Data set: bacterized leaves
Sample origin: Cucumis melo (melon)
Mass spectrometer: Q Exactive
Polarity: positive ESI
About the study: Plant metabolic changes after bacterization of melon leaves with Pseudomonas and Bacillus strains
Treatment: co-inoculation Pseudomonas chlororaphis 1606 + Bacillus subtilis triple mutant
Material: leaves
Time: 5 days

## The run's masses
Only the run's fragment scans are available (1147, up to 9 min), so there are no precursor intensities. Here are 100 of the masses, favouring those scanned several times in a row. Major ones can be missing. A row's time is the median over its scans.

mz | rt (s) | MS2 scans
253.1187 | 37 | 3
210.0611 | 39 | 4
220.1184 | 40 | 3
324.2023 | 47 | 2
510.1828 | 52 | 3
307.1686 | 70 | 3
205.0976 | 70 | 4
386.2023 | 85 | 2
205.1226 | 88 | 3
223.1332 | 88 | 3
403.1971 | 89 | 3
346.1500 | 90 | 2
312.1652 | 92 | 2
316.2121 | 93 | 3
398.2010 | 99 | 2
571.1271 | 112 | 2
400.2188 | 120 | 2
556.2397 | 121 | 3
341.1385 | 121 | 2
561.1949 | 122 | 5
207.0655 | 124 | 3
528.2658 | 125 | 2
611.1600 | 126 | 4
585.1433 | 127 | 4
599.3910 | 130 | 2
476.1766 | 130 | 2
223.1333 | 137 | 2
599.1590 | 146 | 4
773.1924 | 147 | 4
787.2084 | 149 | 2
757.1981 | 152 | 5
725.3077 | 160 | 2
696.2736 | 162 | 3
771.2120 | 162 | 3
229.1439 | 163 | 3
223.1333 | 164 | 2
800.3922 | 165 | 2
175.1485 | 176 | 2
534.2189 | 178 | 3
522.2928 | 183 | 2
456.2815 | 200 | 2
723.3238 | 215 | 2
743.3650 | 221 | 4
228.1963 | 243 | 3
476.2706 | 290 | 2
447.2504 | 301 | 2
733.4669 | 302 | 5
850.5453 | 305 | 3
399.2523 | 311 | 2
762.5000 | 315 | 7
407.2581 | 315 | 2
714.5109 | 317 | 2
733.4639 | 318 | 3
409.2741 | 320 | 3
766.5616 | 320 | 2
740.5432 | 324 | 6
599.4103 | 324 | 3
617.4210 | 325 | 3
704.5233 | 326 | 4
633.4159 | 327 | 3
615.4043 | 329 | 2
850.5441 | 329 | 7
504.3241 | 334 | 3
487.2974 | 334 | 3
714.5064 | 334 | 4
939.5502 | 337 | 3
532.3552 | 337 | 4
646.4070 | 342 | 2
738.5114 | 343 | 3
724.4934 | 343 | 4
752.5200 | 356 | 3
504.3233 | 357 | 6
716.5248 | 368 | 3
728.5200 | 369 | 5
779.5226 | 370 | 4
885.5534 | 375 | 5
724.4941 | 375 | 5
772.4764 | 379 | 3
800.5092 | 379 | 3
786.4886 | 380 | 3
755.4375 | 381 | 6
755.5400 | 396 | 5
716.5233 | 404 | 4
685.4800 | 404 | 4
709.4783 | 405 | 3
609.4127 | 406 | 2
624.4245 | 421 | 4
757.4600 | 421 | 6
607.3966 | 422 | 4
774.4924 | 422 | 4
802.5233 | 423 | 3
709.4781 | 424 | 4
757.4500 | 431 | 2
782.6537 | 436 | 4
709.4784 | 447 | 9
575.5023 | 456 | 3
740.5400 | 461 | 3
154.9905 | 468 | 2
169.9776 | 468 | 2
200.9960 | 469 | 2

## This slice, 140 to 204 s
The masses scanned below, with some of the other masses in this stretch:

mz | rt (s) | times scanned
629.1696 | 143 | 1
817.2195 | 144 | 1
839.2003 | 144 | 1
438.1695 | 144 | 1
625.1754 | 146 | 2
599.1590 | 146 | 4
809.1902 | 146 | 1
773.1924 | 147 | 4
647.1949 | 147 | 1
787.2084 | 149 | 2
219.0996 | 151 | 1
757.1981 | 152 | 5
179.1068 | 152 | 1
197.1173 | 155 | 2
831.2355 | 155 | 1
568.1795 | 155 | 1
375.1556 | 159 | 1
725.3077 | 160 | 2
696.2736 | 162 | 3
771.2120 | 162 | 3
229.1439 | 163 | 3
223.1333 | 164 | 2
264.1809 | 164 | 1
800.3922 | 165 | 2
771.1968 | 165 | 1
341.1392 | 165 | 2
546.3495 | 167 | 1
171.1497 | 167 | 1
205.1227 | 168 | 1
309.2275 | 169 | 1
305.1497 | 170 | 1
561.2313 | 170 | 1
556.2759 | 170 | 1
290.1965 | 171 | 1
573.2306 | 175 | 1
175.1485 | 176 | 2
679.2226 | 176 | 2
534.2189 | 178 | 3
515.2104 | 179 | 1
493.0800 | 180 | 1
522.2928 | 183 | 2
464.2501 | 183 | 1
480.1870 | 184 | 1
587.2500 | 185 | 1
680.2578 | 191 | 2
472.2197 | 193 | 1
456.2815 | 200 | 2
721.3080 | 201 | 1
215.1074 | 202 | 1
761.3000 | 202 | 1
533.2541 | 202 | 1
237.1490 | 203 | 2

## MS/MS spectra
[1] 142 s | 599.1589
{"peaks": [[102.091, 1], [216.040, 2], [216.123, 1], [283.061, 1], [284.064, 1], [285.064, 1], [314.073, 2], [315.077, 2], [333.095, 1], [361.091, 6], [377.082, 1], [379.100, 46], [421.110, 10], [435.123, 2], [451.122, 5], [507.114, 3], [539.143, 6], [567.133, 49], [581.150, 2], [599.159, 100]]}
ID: C24H32NaO16+; most likely C24H32O16 as [M+Na]+. No structure assigned.
Annotated peaks:
- 379.100 = C16H20NaO9+
- 421.110 = C18H22NaO10+
- 567.133 = C23H28NaO15+ (loss of CH4O)
- 599.159 = precursor

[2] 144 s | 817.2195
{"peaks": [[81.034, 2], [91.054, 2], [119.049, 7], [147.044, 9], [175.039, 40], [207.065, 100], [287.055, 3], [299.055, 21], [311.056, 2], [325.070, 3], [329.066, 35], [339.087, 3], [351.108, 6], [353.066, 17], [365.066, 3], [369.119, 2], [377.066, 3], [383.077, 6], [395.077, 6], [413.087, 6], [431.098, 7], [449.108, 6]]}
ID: Tentatively 7-O-(6-sinapoylglucosyl)isoorientin, COc1cc(C=CC(=O)OCC2OC(Oc3cc4oc(-c5ccc(O)c(O)c5)cc(=O)c4c(O)c3C3OC(CO)C(O)C(O)C3O)C(O)C(O)C2O)cc(OC)c1O or a related isomer (C38H40O20, [M+H]+). Likely class: Flavonoids.
Possible structures for C38H40O20 [M+H]+ (probability):
- 7-O-(6-sinapoylglucosyl)isoorientin, COc1cc(C=CC(=O)OCC2OC(Oc3cc4oc(-c5ccc(O)c(O)c5)cc(=O)c4c(O)c3C3OC(CO)C(O)C(O)C3O)C(O)C(O)C2O)cc(OC)c1O, p=27%
- something else, p=73%
Annotated peaks:
- 119.049 = C8H7O+
- 147.044 = C9H7O2+
- 175.039 = C10H7O3+
- 207.065 = C11H11O4+
- 299.055 = C16H11O6+
- 329.066 = C17H13O7+
- 351.108 = C17H19O8+
- 353.066 = C19H13O7+
- 383.077 = C20H15O8+
- 395.077 = C21H15O8+
- 413.087 = C21H17O9+
- 431.098 = C21H19O10+
- 449.108 = C21H21O11+

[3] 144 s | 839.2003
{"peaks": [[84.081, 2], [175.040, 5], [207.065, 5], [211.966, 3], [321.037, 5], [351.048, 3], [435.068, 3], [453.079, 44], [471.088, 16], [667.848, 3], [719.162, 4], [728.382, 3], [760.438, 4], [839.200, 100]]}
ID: Elutes with scan 2, and the two masses fit one molecule, C38H40O20, as [M+H]+ there and [M+Na]+ here. That would make the ion C38H40NaO20+.
Possible structures for C38H40O20 [M+Na]+ (probability):
- COc1cc(C=CC(=O)OCC2OC(OC3C(c4c(O)cc5oc(-c6ccc(O)c(O)c6)cc(=O)c5c4O)OC(CO)C(O)C3O)C(O)C(O)C2O)cc(OC)c1O (in silico), p=14%
- 7-O-(6-sinapoylglucosyl)isoorientin, COc1cc(C=CC(=O)OCC2OC(Oc3cc4oc(-c5ccc(O)c(O)c5)cc(=O)c4c(O)c3C3OC(CO)C(O)C(O)C3O)C(O)C(O)C2O)cc(OC)c1O, p=13%
- something else, p=73%
Annotated peaks:
- 175.040 = C10H7O3+
- 207.065 = C11H11O4+
- 321.037 = C16H10NaO6+
- 351.048 = C17H12NaO7+
- 435.068 = C21H16NaO9+
- 471.088 = C21H20NaO11+
- 839.200 = precursor

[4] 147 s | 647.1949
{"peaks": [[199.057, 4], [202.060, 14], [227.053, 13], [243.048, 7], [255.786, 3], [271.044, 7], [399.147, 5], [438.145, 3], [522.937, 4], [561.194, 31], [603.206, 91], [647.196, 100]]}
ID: C29H36NaO15+; most likely C29H36O15 as [M+Na]+. No structure assigned.
Possible structures for C29H36O15 [M+Na]+ (probability):
- COc1cc(C=CCO)ccc1OC(CO)C(O)c1ccc(OC2OC(COC(=O)CC(=O)O)C(O)C(O)C2O)c(OC)c1 (in silico), p=15%
- something else, p=85%
Annotated peaks:
- 199.057 = C7H12NaO5+
- 202.060 = C10H11NaO3+•
- 227.053 = C8H12NaO6+
- 243.048 = C8H12NaO7+
- 399.147 = C13H28NaO12+
- 561.194 = C26H34NaO12+ (loss of C3H2O3)
- 603.206 = C28H36NaO13+ (loss of CO2)
- 647.196 = precursor

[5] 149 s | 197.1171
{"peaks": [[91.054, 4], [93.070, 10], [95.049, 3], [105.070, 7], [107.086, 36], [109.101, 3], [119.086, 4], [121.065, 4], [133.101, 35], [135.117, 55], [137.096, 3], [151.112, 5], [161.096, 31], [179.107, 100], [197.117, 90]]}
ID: [M+H]+, C11H16O3, CC1(C)CC(O)CC2(C)OC(=O)C=C12, Loliolide [level 2]. Belongs to Organoheterocyclic compounds > Benzofurans.
Annotated peaks:
- 91.054 = C7H7+
- 93.070 = C7H9+
- 95.049 = C6H7O+
- 105.070 = C8H9+ (loss of C3H8O3)
- 107.086 = C8H11+ (loss of C3H6O3)
- 109.101 = C8H13+ (loss of C3H4O3)
- 119.086 = C9H11+ (loss of C2H6O3)
- 121.065 = C8H9O+ (loss of C3H8O2)
- 133.101 = C10H13+ (loss of CH2O2 + H2O)
- 135.117 = C10H15+ (loss of CH2O3)
- 137.096 = C9H13O+ (loss of C2H4O2)
- 151.112 = C10H15O+ (loss of CH2O2)
- 161.096 = C11H13O+ (loss of 2 H2O)
- 179.107 = C11H15O2+ (loss of H2O)
- 197.117 = precursor

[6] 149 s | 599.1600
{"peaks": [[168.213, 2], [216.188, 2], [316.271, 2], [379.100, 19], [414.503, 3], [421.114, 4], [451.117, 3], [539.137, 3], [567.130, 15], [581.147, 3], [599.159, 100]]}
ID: C24H32NaO16+; most likely C24H32O16 as [M+Na]+. No structure assigned.
Annotated peaks:
- 216.188 = C16H24+•
- 379.100 = C16H20NaO9+
- 421.114 = C20H21O10+
- 539.137 = C22H28NaO14+ (loss of C2H4O2)
- 567.130 = C23H28NaO15+ (loss of CH4O)
- 581.147 = C24H30NaO15+ (loss of H2O)
- 599.159 = precursor

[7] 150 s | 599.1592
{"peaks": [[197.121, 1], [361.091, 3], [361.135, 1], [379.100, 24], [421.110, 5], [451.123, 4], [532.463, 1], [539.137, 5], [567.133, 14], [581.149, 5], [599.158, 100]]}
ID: C24H32NaO16+; most likely C24H32O16 as [M+Na]+. No structure assigned.
Annotated peaks:
- 379.100 = C16H20NaO9+
- 421.110 = C18H22NaO10+
- 539.137 = C22H28NaO14+ (loss of C2H4O2)
- 567.133 = C23H28NaO15+ (loss of CH4O)
- 581.149 = C24H30NaO15+ (loss of H2O)
- 599.158 = precursor

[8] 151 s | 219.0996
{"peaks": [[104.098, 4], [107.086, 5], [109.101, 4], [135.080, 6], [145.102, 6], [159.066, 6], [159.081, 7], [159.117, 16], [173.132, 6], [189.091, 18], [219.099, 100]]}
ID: Elutes with scan 5, and together they fit one molecule, C11H16O3, as [M+H]+ there and [M+Na]+ here. That would make the ion C11H16NaO3+.

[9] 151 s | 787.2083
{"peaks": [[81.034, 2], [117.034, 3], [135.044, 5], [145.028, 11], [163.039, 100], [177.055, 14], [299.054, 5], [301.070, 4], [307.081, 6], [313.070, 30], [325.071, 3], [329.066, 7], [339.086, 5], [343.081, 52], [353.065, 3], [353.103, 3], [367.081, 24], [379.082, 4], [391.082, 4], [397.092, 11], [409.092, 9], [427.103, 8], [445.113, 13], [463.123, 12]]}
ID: C37H39O19+; most likely C37H38O19 as [M+H]+. No structure assigned. Likely class: Flavonoids.
Possible structures for C37H38O19 [M+H]+ (probability):
- COc1cc(-c2cc(=O)c3c(O)c(C4OC(CO)C(O)C(O)C4OC4OC(COC(=O)C=Cc5ccc(O)c(O)c5)C(O)C(O)C4O)c(O)cc3o2)ccc1O (in silico), p=9%
- COc1cc2oc(-c3ccc(O)c(O)c3)cc(=O)c2c(O)c1C1OC(CO)C(O)C(O)C1OC1OC(COC(=O)C=Cc2ccc(O)c(O)c2)C(O)C(O)C1O (in silico), p=6%
- something else, p=85%
Annotated peaks:
- 135.044 = C8H7O2+
- 145.028 = C9H5O2+
- 163.039 = C9H7O3+
- 177.055 = C10H9O3+
- 299.054 = C16H11O6+
- 301.070 = C16H13O6+
- 307.081 = C15H15O7+
- 313.070 = C17H13O6+
- 329.066 = C17H13O7+
- 339.086 = C19H15O6+
- 343.081 = C18H15O7+
- 367.081 = C20H15O7+
- 379.082 = C21H15O7+
- 397.092 = C21H17O8+
- 409.092 = C22H17O8+
- 427.103 = C22H19O9+
- 445.113 = C22H21O10+
- 463.123 = C22H23O11+

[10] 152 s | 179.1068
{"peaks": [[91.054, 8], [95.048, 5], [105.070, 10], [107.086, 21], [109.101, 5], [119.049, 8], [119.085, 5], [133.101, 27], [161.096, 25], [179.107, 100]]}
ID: Appears at about the same time as scan 5, and the two masses fit one molecule, C11H16O3, as [M+H]+ there and [M+H-H2O]+ here. So this ion is probably C11H15O2+.
Annotated peaks:
- 91.054 = C7H7+ (loss of C4H8O2)
- 95.048 = C6H7O+ (loss of C5H8O)
- 105.070 = C8H9+ (loss of C3H6O2)
- 107.086 = C8H11+ (loss of C3H4O2)
- 109.101 = C8H13+ (loss of C3H2O2)
- 119.049 = C8H7O+ (loss of C3H8O)
- 133.101 = C10H13+ (loss of CH2O2)
- 161.096 = C11H13O+ (loss of H2O)
- 179.107 = precursor

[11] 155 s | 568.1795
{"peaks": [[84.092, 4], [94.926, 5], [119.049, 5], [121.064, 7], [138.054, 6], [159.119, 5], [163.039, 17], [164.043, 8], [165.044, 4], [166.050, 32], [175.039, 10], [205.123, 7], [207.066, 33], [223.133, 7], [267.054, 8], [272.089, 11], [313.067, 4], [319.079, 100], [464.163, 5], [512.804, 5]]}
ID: Formula candidates: C24H30N3O13+ 0.10. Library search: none.

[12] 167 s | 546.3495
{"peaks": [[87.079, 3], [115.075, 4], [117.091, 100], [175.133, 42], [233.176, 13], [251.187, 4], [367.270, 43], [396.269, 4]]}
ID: C24H52NO12+; most likely C24H48O12 as [M+NH4]+. No structure assigned.
Possible structures for C24H48O12 [M+NH4]+ (probability):
- CC(CO)OCC(C)OCC(C)OCC(C)OCC(C)OCC(C)OC1OC(CO)C(O)C(O)C1O (in silico), p=8%
- CC(O)COC(C)COC(C)COC(C)COC(C)COC(C)COC1OC(CO)C(O)C(O)C1O (in silico), p=8%
- something else, p=84%
Annotated peaks:
- 117.091 = C6H13O2+
- 175.133 = C9H19O3+
- 233.176 = C12H25O4+
- 251.187 = C12H27O5+
- 367.270 = C18H39O7+

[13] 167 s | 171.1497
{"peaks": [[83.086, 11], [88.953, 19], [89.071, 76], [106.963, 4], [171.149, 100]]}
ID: C9H19N2O+; most likely C9H18N2O as [M+H]+. No structure assigned.
Possible structures for C9H18N2O [M+H]+ (probability):
- 2-amino-N-cyclohexylpropanamide, CC(N)C(=O)NC1CCCCC1, p=8%
- 2-(methylamino)-N-(1-methylcyclopentyl)acetamide, CNCC(=O)NC1(C)CCCC1, p=4%
- 1-Cyclohexyl-3-ethylurea, CCNC(=O)NC1CCCCC1, p=4%
- something else, p=84%
Annotated peaks:
- 83.086 = C6H11+ (loss of C3H8N2O)
- 89.071 = C3H9N2O+ (loss of C6H10)
- 171.149 = precursor

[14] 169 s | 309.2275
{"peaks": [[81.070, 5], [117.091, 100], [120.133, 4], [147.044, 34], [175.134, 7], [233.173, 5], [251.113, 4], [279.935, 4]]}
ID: C15H33O6+; most likely C15H32O6 as [M+H]+. No structure assigned. Likely class: Organooxygen compounds.
Possible structures for C15H32O6 [M+H]+ (probability):
- PPG (5), CC(O)COC(C)COC(C)COC(C)COC(C)CO, p=19%
- OCCCOCCCOCCCOCCCOCCCO, p=10%
- CC(O)COCC(C)OC(C)COCC(C)OC(C)CO, p=8%
- CC(O)COC(C)COCC(C)OCC(C)OCC(C)O, p=5%
- CC(O)COCC(C)OCC(C)OCC(C)OCC(C)O (in silico), p=3%
- something else, p=55%
Annotated peaks:
- 81.070 = C6H9+
- 117.091 = C6H13O2+
- 175.134 = C9H19O3+

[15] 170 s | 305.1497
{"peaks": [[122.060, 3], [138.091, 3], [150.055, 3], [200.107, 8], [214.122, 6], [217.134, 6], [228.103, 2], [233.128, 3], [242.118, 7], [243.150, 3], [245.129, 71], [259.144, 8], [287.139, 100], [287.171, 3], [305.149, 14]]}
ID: C16H21N2O4+; most likely C16H20N2O4 as [M+H]+. No structure assigned. Likely class: Pyrrolines.
Possible structures for C16H20N2O4 [M+H]+ (probability):
- CCC1=C(C=C2NC(=O)C(CCC(=O)O)=C2C)NC(=O)C1C, p=15%
- CCC1C(=O)NC(C=C2NC(=O)C(CCC(=O)O)=C2C)=C1C, p=14%
- something else, p=71%
Annotated peaks:
- 200.107 = C13H14NO+
- 214.122 = C14H16NO+ (loss of C2H5NO3)
- 217.134 = C13H17N2O+ (loss of C3H4O3)
- 242.118 = C15H16NO2+ (loss of CH5NO2)
- 245.129 = C14H17N2O2+ (loss of C2H4O2)
- 259.144 = C15H19N2O2+ (loss of CH2O2)
- 287.139 = C16H19N2O3+ (loss of H2O)
- 305.149 = precursor

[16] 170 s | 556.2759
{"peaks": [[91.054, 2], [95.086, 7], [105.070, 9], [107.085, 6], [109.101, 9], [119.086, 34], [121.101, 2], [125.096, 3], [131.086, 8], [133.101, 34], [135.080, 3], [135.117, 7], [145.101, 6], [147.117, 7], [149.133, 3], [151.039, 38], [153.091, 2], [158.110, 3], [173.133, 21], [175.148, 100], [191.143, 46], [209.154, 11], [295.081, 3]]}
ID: C27H42NO11+; most likely C27H38O11 as [M+NH4]+. No structure assigned. Likely class: Tannins.
Annotated peaks:
- 95.086 = C7H11+
- 105.070 = C8H9+
- 107.085 = C8H11+
- 109.101 = C8H13+
- 119.086 = C9H11+
- 131.086 = C10H11+
- 133.101 = C10H13+
- 135.117 = C10H15+
- 145.101 = C11H13+
- 147.117 = C11H15+
- 151.039 = C8H7O3+
- 173.133 = C13H17+
- 175.148 = C13H19+
- 191.143 = C13H19O+
- 209.154 = C13H21O2+

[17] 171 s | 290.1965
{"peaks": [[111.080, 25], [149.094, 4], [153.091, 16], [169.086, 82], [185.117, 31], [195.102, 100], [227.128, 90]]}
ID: C14H28NO5+; most likely C14H24O5 as [M+NH4]+. No structure assigned.
Annotated peaks:
- 111.080 = C7H11O+
- 153.091 = C9H13O2+
- 185.117 = C10H17O3+
- 195.102 = C11H15O3+
- 227.128 = C12H19O4+

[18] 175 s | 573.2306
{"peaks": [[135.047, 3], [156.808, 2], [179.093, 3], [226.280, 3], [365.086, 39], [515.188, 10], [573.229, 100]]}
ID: Tentative composition C28H38NaO11+.
Possible structures for C28H38O11 [M+Na]+ (probability):
- CC(C=CC1(O)C(C)CC(=O)CC1(C)C)OC1OC(COC(=O)C=Cc2ccc(O)c(O)c2)C(O)C(O)C1O, p=12%
- something else, p=88%
Annotated peaks:
- 515.188 = C25H32NaO10+ (loss of C3H6O)
- 573.229 = precursor

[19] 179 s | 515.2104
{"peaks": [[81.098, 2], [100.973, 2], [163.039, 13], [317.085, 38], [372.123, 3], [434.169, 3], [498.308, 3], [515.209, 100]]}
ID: Tentative composition C22H36NaO12+.
Annotated peaks:
- 163.039 = C9H7O3+
- 515.209 = precursor

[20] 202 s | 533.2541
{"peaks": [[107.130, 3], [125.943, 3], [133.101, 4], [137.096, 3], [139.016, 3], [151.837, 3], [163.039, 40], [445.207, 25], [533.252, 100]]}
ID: Low-mass fragments fit 137.096 C9H13O+, 133.101 C10H13+. Formula: undetermined. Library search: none.

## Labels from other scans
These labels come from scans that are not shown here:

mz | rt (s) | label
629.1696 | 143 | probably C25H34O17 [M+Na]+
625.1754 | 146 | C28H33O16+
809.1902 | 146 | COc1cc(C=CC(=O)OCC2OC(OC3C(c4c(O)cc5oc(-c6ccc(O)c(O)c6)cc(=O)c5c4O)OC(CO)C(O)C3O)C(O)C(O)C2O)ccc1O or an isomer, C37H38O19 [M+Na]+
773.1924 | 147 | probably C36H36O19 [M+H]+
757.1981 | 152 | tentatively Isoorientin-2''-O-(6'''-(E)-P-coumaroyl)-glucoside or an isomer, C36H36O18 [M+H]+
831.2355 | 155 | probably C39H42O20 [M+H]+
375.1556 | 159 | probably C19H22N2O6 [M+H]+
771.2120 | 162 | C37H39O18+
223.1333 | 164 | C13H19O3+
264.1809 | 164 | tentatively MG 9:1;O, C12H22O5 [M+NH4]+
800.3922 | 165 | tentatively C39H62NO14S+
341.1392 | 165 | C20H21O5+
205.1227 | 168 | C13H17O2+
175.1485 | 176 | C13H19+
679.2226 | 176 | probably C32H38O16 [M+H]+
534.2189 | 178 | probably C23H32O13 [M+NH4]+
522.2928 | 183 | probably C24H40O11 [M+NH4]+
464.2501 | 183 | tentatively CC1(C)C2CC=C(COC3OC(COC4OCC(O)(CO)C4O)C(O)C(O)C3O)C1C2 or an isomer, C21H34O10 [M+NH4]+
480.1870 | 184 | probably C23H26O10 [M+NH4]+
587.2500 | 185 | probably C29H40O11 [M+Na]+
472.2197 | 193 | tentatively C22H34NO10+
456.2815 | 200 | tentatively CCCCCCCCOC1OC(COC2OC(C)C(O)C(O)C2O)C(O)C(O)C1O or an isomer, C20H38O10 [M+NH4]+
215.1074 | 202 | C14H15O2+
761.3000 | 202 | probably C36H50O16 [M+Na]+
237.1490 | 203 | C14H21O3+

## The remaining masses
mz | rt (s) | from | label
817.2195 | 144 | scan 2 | tentatively 7-O-(6-sinapoylglucosyl)isoorientin or an isomer, C38H40O20 [M+H]+
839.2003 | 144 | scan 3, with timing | probably [M+Na]+ of the molecule that gives 817.2195 (tentatively 7-O-(6-sinapoylglucosyl)isoorientin or an isomer)
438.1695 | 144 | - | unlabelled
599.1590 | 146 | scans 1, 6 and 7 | probably C24H32O16 [M+Na]+
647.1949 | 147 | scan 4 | probably C29H36O15 [M+Na]+
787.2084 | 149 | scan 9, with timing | probably [M+H]+ of the molecule that gives 809.1902 (C37H38O19)
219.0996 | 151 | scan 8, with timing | probably [M+Na]+ of the molecule that gives 197.1173 (putatively Loliolide)
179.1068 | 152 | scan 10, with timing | probably [M+H-H2O]+ of the molecule that gives 197.1173 (putatively Loliolide)
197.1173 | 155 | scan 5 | putatively Loliolide, C11H16O3 [M+H]+
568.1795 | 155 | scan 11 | unlabelled
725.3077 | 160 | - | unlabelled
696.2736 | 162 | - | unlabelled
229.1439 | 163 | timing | probably [M+H-H2O]+ of the molecule that gives 264.1809 (tentatively MG 9:1;O)
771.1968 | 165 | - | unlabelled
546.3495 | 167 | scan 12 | probably C24H48O12 [M+NH4]+
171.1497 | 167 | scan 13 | probably C9H18N2O [M+H]+
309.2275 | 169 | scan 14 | probably C15H32O6 [M+H]+
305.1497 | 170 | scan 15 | probably C16H20N2O4 [M+H]+
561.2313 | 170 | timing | probably [M+Na]+ of the molecule that gives 556.2759 (C27H38O11)
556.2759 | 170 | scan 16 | probably C27H38O11 [M+NH4]+
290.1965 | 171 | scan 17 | probably C14H24O5 [M+NH4]+
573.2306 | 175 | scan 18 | tentatively C28H38NaO11+
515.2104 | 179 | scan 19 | tentatively C22H36NaO12+
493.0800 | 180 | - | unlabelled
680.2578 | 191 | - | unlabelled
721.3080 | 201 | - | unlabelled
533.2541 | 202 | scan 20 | unlabelled

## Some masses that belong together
- At 144 s, 2 masses probably come from one molecule, tentatively 7-O-(6-sinapoylglucosyl)isoorientin or an isomer (C38H40O20): 817.2195 [M+H]+ and 839.2003 [M+Na]+.
- At 146 s, 2 masses probably come from one molecule, COc1cc(C=CC(=O)OCC2OC(OC3C(c4c(O)cc5oc(-c6ccc(O)c(O)c6)cc(=O)c5c4O)OC(CO)C(O)C3O)C(O)C(O)C2O)ccc1O or an isomer (C37H38O19): 809.1902 [M+Na]+ and 787.2084 [M+H]+.
- At 155 s, 3 masses probably come from one molecule, putatively Loliolide (C11H16O3): 197.1173 [M+H]+, 219.0996 [M+Na]+ and 179.1068 [M+H-H2O]+.
- At 164 s, 2 masses probably come from one molecule, tentatively MG 9:1;O (C12H22O5): 264.1809 [M+NH4]+ and 229.1439 [M+H-H2O]+.
- At 170 s, 2 masses probably come from one molecule, C27H38O11: 556.2759 [M+NH4]+ and 561.2313 [M+Na]+.